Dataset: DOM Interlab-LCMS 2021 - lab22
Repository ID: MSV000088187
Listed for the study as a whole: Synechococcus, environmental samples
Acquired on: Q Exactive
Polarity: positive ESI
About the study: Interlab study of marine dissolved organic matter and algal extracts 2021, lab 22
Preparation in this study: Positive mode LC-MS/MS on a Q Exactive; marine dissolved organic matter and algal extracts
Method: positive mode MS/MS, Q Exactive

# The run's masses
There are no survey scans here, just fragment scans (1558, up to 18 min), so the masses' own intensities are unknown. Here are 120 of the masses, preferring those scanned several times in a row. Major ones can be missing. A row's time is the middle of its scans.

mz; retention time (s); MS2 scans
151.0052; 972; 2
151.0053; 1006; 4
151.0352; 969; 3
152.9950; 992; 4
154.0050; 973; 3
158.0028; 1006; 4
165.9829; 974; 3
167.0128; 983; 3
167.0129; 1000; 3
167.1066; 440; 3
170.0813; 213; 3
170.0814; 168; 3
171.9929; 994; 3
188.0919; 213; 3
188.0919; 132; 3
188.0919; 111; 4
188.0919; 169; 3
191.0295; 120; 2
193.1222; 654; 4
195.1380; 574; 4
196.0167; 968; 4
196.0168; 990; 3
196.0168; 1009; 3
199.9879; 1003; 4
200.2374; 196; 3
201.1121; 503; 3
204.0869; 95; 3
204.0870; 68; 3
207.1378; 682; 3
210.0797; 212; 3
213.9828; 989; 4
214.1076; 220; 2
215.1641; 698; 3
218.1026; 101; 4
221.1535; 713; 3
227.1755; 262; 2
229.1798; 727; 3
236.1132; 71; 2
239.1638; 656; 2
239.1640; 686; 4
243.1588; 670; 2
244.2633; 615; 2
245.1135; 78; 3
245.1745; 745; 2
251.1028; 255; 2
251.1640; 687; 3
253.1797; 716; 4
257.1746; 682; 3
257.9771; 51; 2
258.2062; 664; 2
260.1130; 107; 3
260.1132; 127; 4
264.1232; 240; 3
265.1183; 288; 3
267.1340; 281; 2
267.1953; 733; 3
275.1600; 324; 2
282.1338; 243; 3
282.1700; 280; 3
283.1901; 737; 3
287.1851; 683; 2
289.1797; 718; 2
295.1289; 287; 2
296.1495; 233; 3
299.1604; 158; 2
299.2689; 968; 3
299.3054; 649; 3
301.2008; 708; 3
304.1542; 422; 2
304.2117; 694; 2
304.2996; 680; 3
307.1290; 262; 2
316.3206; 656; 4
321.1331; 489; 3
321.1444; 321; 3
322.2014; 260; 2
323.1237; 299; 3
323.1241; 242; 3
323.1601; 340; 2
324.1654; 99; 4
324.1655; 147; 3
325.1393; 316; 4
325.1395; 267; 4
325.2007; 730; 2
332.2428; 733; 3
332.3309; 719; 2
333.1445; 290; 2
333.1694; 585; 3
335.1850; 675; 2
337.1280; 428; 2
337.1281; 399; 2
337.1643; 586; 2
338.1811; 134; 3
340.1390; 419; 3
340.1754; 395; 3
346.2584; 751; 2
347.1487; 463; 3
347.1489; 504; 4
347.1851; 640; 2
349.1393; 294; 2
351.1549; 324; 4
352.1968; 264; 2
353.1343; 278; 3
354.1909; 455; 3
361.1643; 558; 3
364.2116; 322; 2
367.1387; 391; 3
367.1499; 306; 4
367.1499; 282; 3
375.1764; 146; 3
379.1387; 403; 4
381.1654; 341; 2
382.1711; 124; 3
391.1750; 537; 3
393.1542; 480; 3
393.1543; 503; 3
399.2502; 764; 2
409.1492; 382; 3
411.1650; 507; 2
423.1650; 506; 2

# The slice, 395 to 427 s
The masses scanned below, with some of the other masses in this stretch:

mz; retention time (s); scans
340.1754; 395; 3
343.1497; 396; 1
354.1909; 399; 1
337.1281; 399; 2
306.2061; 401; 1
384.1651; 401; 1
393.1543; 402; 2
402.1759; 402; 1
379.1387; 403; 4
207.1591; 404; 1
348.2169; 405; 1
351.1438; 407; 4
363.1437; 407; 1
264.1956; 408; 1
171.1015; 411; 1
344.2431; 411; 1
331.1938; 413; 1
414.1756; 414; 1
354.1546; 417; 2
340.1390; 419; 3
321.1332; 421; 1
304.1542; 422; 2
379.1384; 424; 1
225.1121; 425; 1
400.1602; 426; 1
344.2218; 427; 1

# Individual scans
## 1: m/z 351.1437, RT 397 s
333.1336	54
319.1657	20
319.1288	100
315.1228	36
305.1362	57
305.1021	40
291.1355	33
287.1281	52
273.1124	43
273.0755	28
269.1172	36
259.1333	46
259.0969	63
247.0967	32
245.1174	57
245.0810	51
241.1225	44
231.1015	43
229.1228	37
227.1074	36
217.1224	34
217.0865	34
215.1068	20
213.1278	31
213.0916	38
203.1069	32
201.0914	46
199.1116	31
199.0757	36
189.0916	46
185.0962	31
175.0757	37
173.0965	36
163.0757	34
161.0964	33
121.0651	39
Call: Likely formula C18H22O7 ([M+H]+, ion C18H23O7+). Estimated probability 0.92.
Peak formulas, by exact mass: 333.1336 = C18H21O6+ (loss of H2O) | 315.1228 = C18H19O5+ (loss of 2 H2O) | 305.1021 = C16H17O6+ (loss of C2H6O) | 287.1281 = C17H19O4+ (loss of CH2O2 + H2O) | 273.1124 = C16H17O4+ (loss of C2H6O3) | 273.0755 = C15H13O5+ | 269.1172 = C17H17O3+ | 259.1333 = C16H19O3+ (loss of C2H4O4) | 259.0969 = C15H15O4+ (loss of C3H8O3) | 247.0967 = C14H15O4+ (loss of C4H8O3) | 245.1174 = C15H17O3+ (loss of C3H6O4) | 245.0810 = C14H13O4+ (loss of C4H10O3) | 241.1225 = C16H17O2+ (loss of C2H6O5) | 231.1015 = C14H15O3+ (loss of C4H8O4) | 229.1228 = C15H17O2+ (loss of C3H6O5) | 227.1074 = C15H15O2+ (loss of C3H8O5) | 217.1224 = C14H17O2+ (loss of C4H6O5) | 217.0865 = C13H13O3+ (loss of C5H10O4) | 215.1068 = C14H15O2+ (loss of C4H8O5) | 213.1278 = C15H17O+ (loss of C3H6O6) | 213.0916 = C14H13O2+ (loss of C4H10O5) | 203.1069 = C13H15O2+ (loss of C5H8O5) | 201.0914 = C13H13O2+ (loss of C5H10O5) | 199.1116 = C14H15O+ (loss of C4H8O6) | 199.0757 = C13H11O2+ (loss of C5H12O5) | 189.0916 = C12H13O2+ (loss of C6H10O5) | 185.0962 = C13H13O+ (loss of C5H10O6) | 175.0757 = C11H11O2+ (loss of C7H12O5) | 173.0965 = C12H13O+ (loss of C6H10O6) | 163.0757 = C10H11O2+ (loss of C8H12O5) | 161.0964 = C11H13O+ (loss of C7H10O6) | 121.0651 = C8H9O+

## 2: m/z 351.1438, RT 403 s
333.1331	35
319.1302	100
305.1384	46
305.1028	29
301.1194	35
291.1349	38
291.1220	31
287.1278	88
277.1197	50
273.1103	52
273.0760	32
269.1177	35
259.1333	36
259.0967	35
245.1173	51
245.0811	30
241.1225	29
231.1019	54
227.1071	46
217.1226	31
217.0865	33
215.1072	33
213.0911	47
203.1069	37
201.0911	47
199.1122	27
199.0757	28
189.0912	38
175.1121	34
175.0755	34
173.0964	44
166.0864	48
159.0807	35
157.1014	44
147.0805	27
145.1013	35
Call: Likely formula C18H22O7 ([M+H]+, ion C18H23O7+). Estimated probability 0.88.
Peak formulas, by exact mass: 333.1331 = C18H21O6+ (loss of H2O) | 305.1384 = C17H21O5+ (loss of CH2O2) | 305.1028 = C16H17O6+ (loss of C2H6O) | 291.1220 = C16H19O5+ (loss of C2H4O2) | 287.1278 = C17H19O4+ (loss of CH2O2 + H2O) | 273.0760 = C15H13O5+ | 269.1177 = C17H17O3+ | 259.1333 = C16H19O3+ (loss of C2H4O4) | 259.0967 = C15H15O4+ (loss of C3H8O3) | 245.1173 = C15H17O3+ (loss of C3H6O4) | 245.0811 = C14H13O4+ (loss of C4H10O3) | 241.1225 = C16H17O2+ (loss of C2H6O5) | 231.1019 = C14H15O3+ (loss of C4H8O4) | 227.1071 = C15H15O2+ (loss of C3H8O5) | 217.1226 = C14H17O2+ (loss of C4H6O5) | 217.0865 = C13H13O3+ (loss of C5H10O4) | 215.1072 = C14H15O2+ (loss of C4H8O5) | 213.0911 = C14H13O2+ (loss of C4H10O5) | 203.1069 = C13H15O2+ (loss of C5H8O5) | 201.0911 = C13H13O2+ (loss of C5H10O5) | 199.1122 = C14H15O+ (loss of C4H8O6) | 199.0757 = C13H11O2+ (loss of C5H12O5) | 189.0912 = C12H13O2+ (loss of C6H10O5) | 175.1121 = C12H15O+ (loss of C6H8O6) | 175.0755 = C11H11O2+ (loss of C7H12O5) | 173.0964 = C12H13O+ (loss of C6H10O6) | 159.0807 = C11H11O+ (loss of C7H12O6) | 157.1014 = C12H13+ (loss of C6H10O7) | 147.0805 = C10H11O+ | 145.1013 = C11H13+

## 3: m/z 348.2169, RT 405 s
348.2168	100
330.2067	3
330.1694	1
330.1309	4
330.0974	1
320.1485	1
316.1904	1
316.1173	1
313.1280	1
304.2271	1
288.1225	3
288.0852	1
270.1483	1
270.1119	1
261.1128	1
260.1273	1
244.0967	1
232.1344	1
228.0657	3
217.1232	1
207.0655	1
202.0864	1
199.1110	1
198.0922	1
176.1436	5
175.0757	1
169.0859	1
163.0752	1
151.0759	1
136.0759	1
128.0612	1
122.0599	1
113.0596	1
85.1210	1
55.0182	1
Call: Likely formula C20H29NO4 ([M+H]+, ion C20H30NO4+). Estimated probability 0.82.
Peak formulas, by exact mass: 348.2168 = C20H30NO4+ precursor | 330.2067 = C20H28NO3+ (loss of H2O) | 316.1904 = C19H26NO3+ (loss of CH4O) | 304.2271 = C19H30NO2+ (loss of CO2) | 270.1483 = C17H20NO2+ | 261.1128 = C15H17O4+ (loss of C5H13N) | 260.1273 = C15H18NO3+ (loss of C5H12O) | 217.1232 = C14H17O2+ (loss of C6H13NO2) | 207.0655 = C11H11O4+ (loss of C9H19N) | 202.0864 = C12H12NO2+ (loss of C8H18O2) | 199.1110 = C14H15O+ (loss of C6H15NO3) | 176.1436 = C12H18N+ (loss of C8H12O4) | 175.0757 = C11H11O2+ (loss of C9H19NO2) | 169.0859 = C9H13O3+ (loss of C11H17NO) | 163.0752 = C10H11O2+ (loss of C10H19NO2) | 151.0759 = C9H11O2+ (loss of C11H19NO2) | 136.0759 = C8H10NO+ | 128.0612 = C10H8+• | 122.0599 = C7H8NO+ | 113.0596 = C6H9O2+ | 55.0182 = C3H3O+

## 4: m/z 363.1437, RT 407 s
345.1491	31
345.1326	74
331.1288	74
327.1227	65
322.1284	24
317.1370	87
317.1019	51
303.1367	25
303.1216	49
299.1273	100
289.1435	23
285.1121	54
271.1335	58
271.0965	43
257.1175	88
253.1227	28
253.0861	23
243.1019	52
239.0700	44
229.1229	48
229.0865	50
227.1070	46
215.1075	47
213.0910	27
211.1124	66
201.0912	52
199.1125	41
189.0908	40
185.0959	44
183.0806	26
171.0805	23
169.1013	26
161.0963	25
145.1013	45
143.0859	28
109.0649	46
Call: Likely formula C19H22O7 ([M+H]+, ion C19H23O7+). Estimated probability 0.91.
Peak formulas, by exact mass: 345.1326 = C19H21O6+ (loss of H2O) | 327.1227 = C19H19O5+ (loss of 2 H2O) | 317.1019 = C17H17O6+ (loss of C2H6O) | 299.1273 = C18H19O4+ (loss of CH2O2 + H2O) | 289.1435 = C17H21O4+ (loss of C2H2O3) | 285.1121 = C17H17O4+ (loss of C2H6O3) | 271.1335 = C17H19O3+ (loss of C2H4O4) | 271.0965 = C16H15O4+ (loss of C3H8O3) | 257.1175 = C16H17O3+ (loss of C3H6O4) | 253.1227 = C17H17O2+ (loss of C2H6O5) | 253.0861 = C16H13O3+ | 243.1019 = C15H15O3+ (loss of C4H8O4) | 229.1229 = C15H17O2+ (loss of C4H6O5) | 229.0865 = C14H13O3+ (loss of C5H10O4) | 227.1070 = C15H15O2+ (loss of C4H8O5) | 215.1075 = C14H15O2+ (loss of C5H8O5) | 213.0910 = C14H13O2+ (loss of C5H10O5) | 211.1124 = C15H15O+ (loss of C4H8O6) | 201.0912 = C13H13O2+ (loss of C6H10O5) | 199.1125 = C14H15O+ (loss of C5H8O6) | 189.0908 = C12H13O2+ (loss of C7H10O5) | 185.0959 = C13H13O+ (loss of C6H10O6) | 183.0806 = C13H11O+ (loss of C6H12O6) | 171.0805 = C12H11O+ (loss of C7H12O6) | 169.1013 = C13H13+ (loss of C6H10O7) | 161.0963 = C11H13O+ | 145.1013 = C11H13+ | 143.0859 = C11H11+ | 109.0649 = C7H9O+

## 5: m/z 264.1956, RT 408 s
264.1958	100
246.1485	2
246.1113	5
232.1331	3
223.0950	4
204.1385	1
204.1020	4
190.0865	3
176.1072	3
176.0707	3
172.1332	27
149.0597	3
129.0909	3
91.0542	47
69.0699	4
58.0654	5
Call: Likely formula C16H26NO2 ([M]+, ion C16H26NO2+). Estimated probability 0.88.
Chance of each structure: COC(=O)CCCCC[N+](C)(C)Cc1ccccc1 as [M]+ (in silico) 0.21 | methyl 6-[benzyl(ethyl)amino]hexanoate, CCN(CCCCCC(=O)OC)Cc1ccccc1 as [M+H]+ 0.09 | something else 0.70
Peak formulas, by exact mass: 264.1958 = C16H26NO2+ precursor | 176.1072 = C11H14NO+ (loss of C5H12O) | 172.1332 = C9H18NO2+ (loss of C7H8) | 149.0597 = C9H9O2+ (loss of C7H17N) | 129.0909 = C7H13O2+ (loss of C9H13N) | 91.0542 = C7H7+ (loss of C9H19NO2) | 69.0699 = C5H9+ (loss of C11H17NO2) | 58.0654 = C3H8N+

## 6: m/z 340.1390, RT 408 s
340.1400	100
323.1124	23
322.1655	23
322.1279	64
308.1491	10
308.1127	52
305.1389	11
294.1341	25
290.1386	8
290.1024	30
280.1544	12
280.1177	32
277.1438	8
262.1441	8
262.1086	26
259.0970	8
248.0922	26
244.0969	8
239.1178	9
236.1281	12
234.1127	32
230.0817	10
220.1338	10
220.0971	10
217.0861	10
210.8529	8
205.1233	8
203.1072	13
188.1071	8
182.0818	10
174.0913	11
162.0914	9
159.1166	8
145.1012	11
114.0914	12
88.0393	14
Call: Ion formula C16H22NO7+; adduct and structure open. Estimated probability 1.00.
Peak formulas, by exact mass: 340.1400 = C16H22NO7+ precursor | 323.1124 = C16H19O7+ (loss of NH3) | 322.1279 = C16H20NO6+ (loss of H2O) | 308.1127 = C15H18NO6+ (loss of CH4O) | 294.1341 = C15H20NO5+ (loss of CH2O2) | 290.1024 = C15H16NO5+ | 280.1177 = C14H18NO5+ (loss of C2H4O2) | 262.1441 = C15H20NO3+ (loss of CH2O4) | 259.0970 = C15H15O4+ | 248.0922 = C13H14NO4+ (loss of C3H8O3) | 244.0969 = C14H14NO3+ | 236.1281 = C13H18NO3+ (loss of C3H4O4) | 234.1127 = C13H16NO3+ (loss of C3H6O4) | 230.0817 = C13H12NO3+ | 220.1338 = C13H18NO2+ (loss of C3H4O5) | 220.0971 = C12H14NO3+ (loss of C4H8O4) | 217.0861 = C13H13O3+ (loss of C3H9NO4) | 205.1233 = C13H17O2+ (loss of C3H5NO5) | 203.1072 = C13H15O2+ (loss of C3H7NO5) | 188.1071 = C12H14NO+ (loss of C4H8O6) | 182.0818 = C9H12NO3+ (loss of C7H10O4) | 174.0913 = C11H12NO+ (loss of C5H10O6) | 162.0914 = C10H12NO+ (loss of C6H10O6) | 159.1166 = C12H15+ (loss of C4H7NO7) | 145.1012 = C11H13+ (loss of C5H9NO7) | 114.0914 = C6H12NO+ | 88.0393 = C3H6NO2+

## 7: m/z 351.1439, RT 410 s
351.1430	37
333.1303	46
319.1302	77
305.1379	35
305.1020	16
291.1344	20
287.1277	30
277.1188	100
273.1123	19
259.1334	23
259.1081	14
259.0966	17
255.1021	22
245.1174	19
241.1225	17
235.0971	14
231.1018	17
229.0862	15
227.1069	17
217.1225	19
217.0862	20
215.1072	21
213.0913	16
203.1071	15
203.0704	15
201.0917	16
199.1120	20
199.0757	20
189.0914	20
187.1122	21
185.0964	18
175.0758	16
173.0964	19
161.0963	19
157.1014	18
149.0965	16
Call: Likely formula C18H22O7 ([M+H]+, ion C18H23O7+). Estimated probability 0.92.
Peak formulas, by exact mass: 351.1430 = C18H23O7+ precursor | 305.1379 = C17H21O5+ (loss of CH2O2) | 305.1020 = C16H17O6+ (loss of C2H6O) | 287.1277 = C17H19O4+ (loss of CH2O2 + H2O) | 273.1123 = C16H17O4+ (loss of C2H6O3) | 259.1334 = C16H19O3+ (loss of C2H4O4) | 259.0966 = C15H15O4+ (loss of C3H8O3) | 255.1021 = C16H15O3+ | 245.1174 = C15H17O3+ (loss of C3H6O4) | 241.1225 = C16H17O2+ (loss of C2H6O5) | 235.0971 = C13H15O4+ (loss of C5H8O3) | 231.1018 = C14H15O3+ (loss of C4H8O4) | 229.0862 = C14H13O3+ (loss of C4H10O4) | 227.1069 = C15H15O2+ (loss of C3H8O5) | 217.1225 = C14H17O2+ (loss of C4H6O5) | 217.0862 = C13H13O3+ (loss of C5H10O4) | 215.1072 = C14H15O2+ (loss of C4H8O5) | 213.0913 = C14H13O2+ (loss of C4H10O5) | 203.1071 = C13H15O2+ (loss of C5H8O5) | 203.0704 = C12H11O3+ (loss of C6H12O4) | 201.0917 = C13H13O2+ (loss of C5H10O5) | 199.1120 = C14H15O+ (loss of C4H8O6) | 199.0757 = C13H11O2+ (loss of C5H12O5) | 189.0914 = C12H13O2+ (loss of C6H10O5) | 187.1122 = C13H15O+ (loss of C5H8O6) | 185.0964 = C13H13O+ (loss of C5H10O6) | 175.0758 = C11H11O2+ (loss of C7H12O5) | 173.0964 = C12H13O+ (loss of C6H10O6) | 161.0963 = C11H13O+ (loss of C7H10O6) | 157.1014 = C12H13+ (loss of C6H10O7) | 149.0965 = C10H13O+

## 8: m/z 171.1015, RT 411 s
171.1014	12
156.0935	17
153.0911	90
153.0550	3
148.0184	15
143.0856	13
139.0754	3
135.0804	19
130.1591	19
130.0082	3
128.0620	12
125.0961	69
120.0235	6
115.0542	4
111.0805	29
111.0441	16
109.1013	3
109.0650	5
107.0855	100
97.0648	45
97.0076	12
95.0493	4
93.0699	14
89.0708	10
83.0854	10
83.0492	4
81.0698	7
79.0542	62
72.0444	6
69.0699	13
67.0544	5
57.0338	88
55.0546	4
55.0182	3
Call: Ion formula C9H15O3+; adduct and structure open. Estimated probability 1.00.
Peak formulas, by exact mass: 171.1014 = C9H15O3+ precursor | 153.0911 = C9H13O2+ (loss of H2O) | 135.0804 = C9H11O+ (loss of 2 H2O) | 125.0961 = C8H13O+ (loss of CH2O2) | 111.0805 = C7H11O+ (loss of C2H4O2) | 111.0441 = C6H7O2+ (loss of C3H8O) | 109.0650 = C7H9O+ (loss of C2H6O2) | 107.0855 = C8H11+ (loss of CH2O2 + H2O) | 97.0648 = C6H9O+ (loss of C3H6O2) | 95.0493 = C6H7O+ (loss of C3H8O2) | 93.0699 = C7H9+ (loss of C2H6O3) | 83.0854 = C6H11+ (loss of C3H4O3) | 81.0698 = C6H9+ (loss of C3H6O3) | 79.0542 = C6H7+ (loss of C3H8O3) | 69.0699 = C5H9+ (loss of C4H6O3) | 67.0544 = C5H7+ (loss of C4H8O3) | 57.0338 = C3H5O+ (loss of C6H10O2)

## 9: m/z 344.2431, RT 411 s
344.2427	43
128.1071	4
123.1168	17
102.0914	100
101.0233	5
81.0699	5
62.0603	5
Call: Likely formula C18H33NO5 ([M+H]+, ion C18H34NO5+). Estimated probability 0.98. Likely class: Fatty Acyls.
Chance of each structure for C18H33NO5 [M+H]+: CCCOC(=O)CCC(=O)OC1CC(C)(C)N(CCO)C(C)(C)C1 (in silico) 0.07 | CC(C)OC(=O)CCC(=O)OC1CC(C)(C)N(CCO)C(C)(C)C1 (in silico) 0.04 | something else 0.89
Peak formulas, by exact mass: 344.2427 = C18H34NO5+ precursor | 128.1071 = C7H14NO+ | 123.1168 = C9H15+ | 102.0914 = C5H12NO+ | 101.0233 = C4H5O3+ | 81.0699 = C6H9+ | 62.0603 = C2H8NO+

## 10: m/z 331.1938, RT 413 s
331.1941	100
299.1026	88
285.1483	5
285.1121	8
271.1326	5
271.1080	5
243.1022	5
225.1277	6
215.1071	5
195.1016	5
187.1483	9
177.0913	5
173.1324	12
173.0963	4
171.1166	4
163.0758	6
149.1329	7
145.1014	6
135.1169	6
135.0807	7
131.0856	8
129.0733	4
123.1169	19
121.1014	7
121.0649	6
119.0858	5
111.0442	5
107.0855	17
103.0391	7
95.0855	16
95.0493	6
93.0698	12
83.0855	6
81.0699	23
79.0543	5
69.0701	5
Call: Small ions: 173.1324 C13H17+, 149.1329 C11H17+, 145.1014 C11H13+, 135.1169 C10H15+, 131.0856 C10H11+, 123.1169 C9H15+, 121.1014 C9H13+, 121.0649 C8H9O+, 119.0858 C9H11+, 111.0442 C6H7O2+, 107.0855 C8H11+, 103.0391 C4H7O3+, 95.0855 C7H11+, 95.0493 C6H7O+, 93.0698 C7H9+, 83.0855 C6H11+, 81.0699 C6H9+, 79.0543 C6H7+, 69.0701 C5H9+.

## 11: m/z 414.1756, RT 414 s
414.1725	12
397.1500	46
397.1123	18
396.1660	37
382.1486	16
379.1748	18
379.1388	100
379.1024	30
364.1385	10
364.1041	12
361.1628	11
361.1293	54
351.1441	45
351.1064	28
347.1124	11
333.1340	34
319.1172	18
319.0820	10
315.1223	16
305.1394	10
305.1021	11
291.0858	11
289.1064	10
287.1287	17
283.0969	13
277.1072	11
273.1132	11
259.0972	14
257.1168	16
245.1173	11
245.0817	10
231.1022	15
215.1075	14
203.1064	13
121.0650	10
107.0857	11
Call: Ion formula C19H28NO9+; adduct and structure open. Estimated probability 0.99.
Peak formulas, by exact mass: 414.1725 = C19H28NO9+ precursor | 397.1500 = C19H25O9+ (loss of NH3) | 396.1660 = C19H26NO8+ (loss of H2O) | 382.1486 = C18H24NO8+ (loss of CH4O) | 379.1388 = C19H23O8+ (loss of H2O + NH3) | 364.1385 = C18H22NO7+ | 361.1293 = C19H21O7+ (loss of 2 H2O + NH3) | 351.1441 = C18H23O7+ (loss of CH5NO2) | 351.1064 = C17H19O8+ | 347.1124 = C18H19O7+ | 333.1340 = C18H21O6+ | 319.1172 = C17H19O6+ | 319.0820 = C16H15O7+ | 315.1223 = C18H19O5+ | 305.1394 = C17H21O5+ (loss of C2H7NO4) | 305.1021 = C16H17O6+ | 289.1064 = C16H17O5+ | 287.1287 = C17H19O4+ | 283.0969 = C17H15O4+ | 277.1072 = C15H17O5+ (loss of C4H11NO4) | 257.1168 = C16H17O3+ | 245.1173 = C15H17O3+ (loss of C4H11NO6) | 231.1022 = C14H15O3+ (loss of C5H13NO6) | 215.1075 = C14H15O2+ (loss of C5H13NO7) | 203.1064 = C13H15O2+ | 121.0650 = C8H9O+ | 107.0857 = C8H11+

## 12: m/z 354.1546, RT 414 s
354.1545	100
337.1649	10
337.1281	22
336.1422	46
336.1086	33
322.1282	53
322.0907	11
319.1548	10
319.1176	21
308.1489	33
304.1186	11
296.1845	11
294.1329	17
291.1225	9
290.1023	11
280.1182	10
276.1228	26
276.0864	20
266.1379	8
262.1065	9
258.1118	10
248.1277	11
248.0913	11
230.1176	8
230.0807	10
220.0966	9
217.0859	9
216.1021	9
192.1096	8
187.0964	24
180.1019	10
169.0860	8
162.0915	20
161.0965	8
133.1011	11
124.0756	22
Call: Likely formula C17H23NO7 ([M+H]+, ion C17H24NO7+). Estimated probability 0.84.
Peak formulas, by exact mass: 354.1545 = C17H24NO7+ precursor | 337.1281 = C17H21O7+ (loss of NH3) | 322.1282 = C16H20NO6+ (loss of CH4O) | 319.1176 = C17H19O6+ (loss of H2O + NH3) | 308.1489 = C16H22NO5+ (loss of CH2O2) | 304.1186 = C16H18NO5+ | 294.1329 = C15H20NO5+ (loss of C2H4O2) | 291.1225 = C16H19O5+ (loss of CH5NO2) | 290.1023 = C15H16NO5+ | 280.1182 = C14H18NO5+ (loss of C3H6O2) | 276.1228 = C15H18NO4+ (loss of C2H6O3) | 276.0864 = C14H14NO5+ | 266.1379 = C14H20NO4+ (loss of C3H4O3) | 262.1065 = C14H16NO4+ (loss of C3H8O3) | 258.1118 = C15H16NO3+ | 248.1277 = C14H18NO3+ (loss of C3H6O4) | 248.0913 = C13H14NO4+ (loss of C4H10O3) | 230.1176 = C14H16NO2+ (loss of C3H8O5) | 220.0966 = C12H14NO3+ (loss of C5H10O4) | 217.0859 = C13H13O3+ (loss of C4H11NO4) | 216.1021 = C13H14NO2+ (loss of C4H10O5) | 187.0964 = C9H15O4+ (loss of C8H9NO3) | 180.1019 = C10H14NO2+ (loss of C7H10O5) | 169.0860 = C9H13O3+ (loss of C8H11NO4) | 162.0915 = C10H12NO+ (loss of C7H12O6) | 161.0965 = C11H13O+ (loss of C6H11NO6) | 133.1011 = C10H13+ | 124.0756 = C7H10NO+

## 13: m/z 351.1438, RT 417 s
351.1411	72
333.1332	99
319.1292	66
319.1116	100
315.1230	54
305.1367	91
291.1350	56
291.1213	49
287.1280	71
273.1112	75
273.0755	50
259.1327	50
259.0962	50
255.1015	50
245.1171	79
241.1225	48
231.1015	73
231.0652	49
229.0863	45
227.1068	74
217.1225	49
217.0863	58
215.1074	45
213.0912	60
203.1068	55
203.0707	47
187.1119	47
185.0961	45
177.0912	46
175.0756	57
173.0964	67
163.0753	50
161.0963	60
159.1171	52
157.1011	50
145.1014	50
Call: Likely formula C18H22O7 ([M+H]+, ion C18H23O7+). A better scan would help confirm this. Estimated probability 0.91.
Peak formulas, by exact mass: 351.1411 = C18H23O7+ precursor | 333.1332 = C18H21O6+ (loss of H2O) | 315.1230 = C18H19O5+ (loss of 2 H2O) | 287.1280 = C17H19O4+ (loss of CH2O2 + H2O) | 273.1112 = C16H17O4+ (loss of C2H6O3) | 273.0755 = C15H13O5+ | 259.1327 = C16H19O3+ (loss of C2H4O4) | 259.0962 = C15H15O4+ (loss of C3H8O3) | 255.1015 = C16H15O3+ | 245.1171 = C15H17O3+ (loss of C3H6O4) | 241.1225 = C16H17O2+ (loss of C2H6O5) | 231.1015 = C14H15O3+ (loss of C4H8O4) | 231.0652 = C13H11O4+ (loss of C5H12O3) | 229.0863 = C14H13O3+ (loss of C4H10O4) | 227.1068 = C15H15O2+ (loss of C3H8O5) | 217.1225 = C14H17O2+ (loss of C4H6O5) | 217.0863 = C13H13O3+ (loss of C5H10O4) | 215.1074 = C14H15O2+ (loss of C4H8O5) | 213.0912 = C14H13O2+ (loss of C4H10O5) | 203.1068 = C13H15O2+ (loss of C5H8O5) | 203.0707 = C12H11O3+ (loss of C6H12O4) | 187.1119 = C13H15O+ (loss of C5H8O6) | 185.0961 = C13H13O+ (loss of C5H10O6) | 177.0912 = C11H13O2+ (loss of C7H10O5) | 175.0756 = C11H11O2+ (loss of C7H12O5) | 173.0964 = C12H13O+ (loss of C6H10O6) | 163.0753 = C10H11O2+ (loss of C8H12O5) | 161.0963 = C11H13O+ (loss of C7H10O6) | 159.1171 = C12H15+ (loss of C6H8O7) | 157.1011 = C12H13+ (loss of C6H10O7) | 145.1014 = C11H13+

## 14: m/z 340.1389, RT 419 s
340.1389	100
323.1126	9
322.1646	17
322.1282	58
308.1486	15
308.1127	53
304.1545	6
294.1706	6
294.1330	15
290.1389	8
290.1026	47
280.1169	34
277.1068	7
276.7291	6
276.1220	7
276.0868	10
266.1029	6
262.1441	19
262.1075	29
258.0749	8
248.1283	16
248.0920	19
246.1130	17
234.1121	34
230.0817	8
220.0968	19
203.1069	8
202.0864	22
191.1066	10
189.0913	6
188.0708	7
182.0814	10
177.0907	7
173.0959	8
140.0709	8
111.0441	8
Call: Likely formula C16H21NO7 ([M+H]+, ion C16H22NO7+). Estimated probability 0.88.
Peak formulas, by exact mass: 340.1389 = C16H22NO7+ precursor | 323.1126 = C16H19O7+ (loss of NH3) | 322.1282 = C16H20NO6+ (loss of H2O) | 308.1127 = C15H18NO6+ (loss of CH4O) | 294.1330 = C15H20NO5+ (loss of CH2O2) | 290.1026 = C15H16NO5+ | 277.1068 = C15H17O5+ (loss of CH5NO2) | 276.0868 = C14H14NO5+ | 266.1029 = C13H16NO5+ (loss of C3H6O2) | 262.1441 = C15H20NO3+ (loss of CH2O4) | 262.1075 = C14H16NO4+ (loss of C2H6O3) | 248.1283 = C14H18NO3+ (loss of C2H4O4) | 248.0920 = C13H14NO4+ (loss of C3H8O3) | 246.1130 = C14H16NO3+ (loss of C2H6O4) | 234.1121 = C13H16NO3+ (loss of C3H6O4) | 230.0817 = C13H12NO3+ | 220.0968 = C12H14NO3+ (loss of C4H8O4) | 203.1069 = C13H15O2+ (loss of C3H7NO5) | 202.0864 = C12H12NO2+ (loss of C4H10O5) | 191.1066 = C12H15O2+ (loss of C4H7NO5) | 189.0913 = C12H13O2+ (loss of C4H9NO5) | 188.0708 = C11H10NO2+ (loss of C5H12O5) | 182.0814 = C9H12NO3+ (loss of C7H10O4) | 177.0907 = C11H13O2+ (loss of C5H9NO5) | 173.0959 = C12H13O+ (loss of C4H9NO6) | 140.0709 = C7H10NO2+ | 111.0441 = C6H7O2+

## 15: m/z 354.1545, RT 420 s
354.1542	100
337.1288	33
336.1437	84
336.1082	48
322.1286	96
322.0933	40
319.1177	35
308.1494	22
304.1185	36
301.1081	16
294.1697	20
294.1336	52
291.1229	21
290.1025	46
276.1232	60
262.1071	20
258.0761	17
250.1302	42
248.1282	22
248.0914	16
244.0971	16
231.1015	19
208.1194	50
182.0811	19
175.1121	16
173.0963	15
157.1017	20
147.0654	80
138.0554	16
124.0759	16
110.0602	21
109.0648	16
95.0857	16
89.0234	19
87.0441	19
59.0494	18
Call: Ion formula C17H24NO7+; adduct and structure open. Estimated probability 0.98.
Peak formulas, by exact mass: 354.1542 = C17H24NO7+ precursor | 337.1288 = C17H21O7+ (loss of NH3) | 336.1437 = C17H22NO6+ (loss of H2O) | 322.1286 = C16H20NO6+ (loss of CH4O) | 319.1177 = C17H19O6+ (loss of H2O + NH3) | 308.1494 = C16H22NO5+ (loss of CH2O2) | 304.1185 = C16H18NO5+ | 301.1081 = C17H17O5+ (loss of 2 H2O + NH3) | 294.1336 = C15H20NO5+ (loss of C2H4O2) | 291.1229 = C16H19O5+ (loss of CH5NO2) | 290.1025 = C15H16NO5+ | 276.1232 = C15H18NO4+ (loss of C2H6O3) | 262.1071 = C14H16NO4+ (loss of C3H8O3) | 258.0761 = C14H12NO4+ | 248.1282 = C14H18NO3+ (loss of C3H6O4) | 248.0914 = C13H14NO4+ (loss of C4H10O3) | 244.0971 = C14H14NO3+ | 231.1015 = C14H15O3+ (loss of C3H9NO4) | 182.0811 = C9H12NO3+ (loss of C8H12O4) | 175.1121 = C12H15O+ (loss of C5H9NO6) | 173.0963 = C12H13O+ (loss of C5H11NO6) | 157.1017 = C12H13+ (loss of C5H11NO7) | 147.0654 = C6H11O4+ | 138.0554 = C7H8NO2+ | 124.0759 = C7H10NO+ | 110.0602 = C6H8NO+ | 109.0648 = C7H9O+ | 95.0857 = C7H11+ | 89.0234 = C3H5O3+ | 87.0441 = C4H7O2+ | 59.0494 = C3H7O+

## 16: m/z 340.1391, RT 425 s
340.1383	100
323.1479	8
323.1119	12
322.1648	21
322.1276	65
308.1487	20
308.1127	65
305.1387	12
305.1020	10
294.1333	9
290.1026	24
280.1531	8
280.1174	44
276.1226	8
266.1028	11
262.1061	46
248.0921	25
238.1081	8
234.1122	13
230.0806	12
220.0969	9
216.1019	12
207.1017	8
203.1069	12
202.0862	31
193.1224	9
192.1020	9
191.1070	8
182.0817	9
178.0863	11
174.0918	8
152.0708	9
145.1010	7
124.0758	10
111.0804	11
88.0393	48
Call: Likely formula C16H21NO7 ([M+H]+, ion C16H22NO7+). Estimated probability 0.87.
Peak formulas, by exact mass: 340.1383 = C16H22NO7+ precursor | 323.1119 = C16H19O7+ (loss of NH3) | 322.1276 = C16H20NO6+ (loss of H2O) | 308.1127 = C15H18NO6+ (loss of CH4O) | 305.1020 = C16H17O6+ (loss of H2O + NH3) | 294.1333 = C15H20NO5+ (loss of CH2O2) | 290.1026 = C15H16NO5+ | 280.1174 = C14H18NO5+ (loss of C2H4O2) | 276.1226 = C15H18NO4+ (loss of CH2O2 + H2O) | 266.1028 = C13H16NO5+ (loss of C3H6O2) | 248.0921 = C13H14NO4+ (loss of C3H8O3) | 238.1081 = C12H16NO4+ (loss of C4H6O3) | 234.1122 = C13H16NO3+ (loss of C3H6O4) | 230.0806 = C13H12NO3+ | 220.0969 = C12H14NO3+ (loss of C4H8O4) | 216.1019 = C13H14NO2+ (loss of C3H8O5) | 207.1017 = C12H15O3+ (loss of C4H7NO4) | 203.1069 = C13H15O2+ (loss of C3H7NO5) | 202.0862 = C12H12NO2+ (loss of C4H10O5) | 193.1224 = C12H17O2+ (loss of C4H5NO5) | 192.1020 = C11H14NO2+ (loss of C5H8O5) | 191.1070 = C12H15O2+ (loss of C4H7NO5) | 182.0817 = C9H12NO3+ (loss of C7H10O4) | 178.0863 = C10H12NO2+ (loss of C6H10O5) | 174.0918 = C11H12NO+ (loss of C5H10O6) | 152.0708 = C8H10NO2+ (loss of C8H12O5) | 145.1010 = C11H13+ (loss of C5H9NO7) | 124.0758 = C7H10NO+ | 111.0804 = C7H11O+ | 88.0393 = C3H6NO2+

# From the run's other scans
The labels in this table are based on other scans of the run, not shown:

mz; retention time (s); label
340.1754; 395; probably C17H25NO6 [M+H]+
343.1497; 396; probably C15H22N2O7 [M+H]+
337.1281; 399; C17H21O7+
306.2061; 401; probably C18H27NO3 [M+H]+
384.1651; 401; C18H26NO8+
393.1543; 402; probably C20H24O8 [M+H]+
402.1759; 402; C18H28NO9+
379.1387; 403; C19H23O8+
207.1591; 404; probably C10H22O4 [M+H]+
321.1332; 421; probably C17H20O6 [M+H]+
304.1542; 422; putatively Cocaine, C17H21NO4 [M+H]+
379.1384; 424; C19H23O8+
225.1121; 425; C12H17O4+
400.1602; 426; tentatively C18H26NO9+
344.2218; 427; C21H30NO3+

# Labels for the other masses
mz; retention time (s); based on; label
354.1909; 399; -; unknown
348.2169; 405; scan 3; probably C20H29NO4 [M+H]+
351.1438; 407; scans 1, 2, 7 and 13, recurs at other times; probably C18H22O7 [M+H]+ (perhaps background, or a peak's tail)
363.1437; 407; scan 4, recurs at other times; probably C19H22O7 [M+H]+ (perhaps background, or a peak's tail)
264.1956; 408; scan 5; probably C16H26NO2 [M]+
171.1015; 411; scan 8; C9H15O3+
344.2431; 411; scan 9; probably C18H33NO5 [M+H]+
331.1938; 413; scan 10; unknown
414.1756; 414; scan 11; C19H28NO9+
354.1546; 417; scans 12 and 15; probably C17H23NO7 [M+H]+
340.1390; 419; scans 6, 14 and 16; probably C16H21NO7 [M+H]+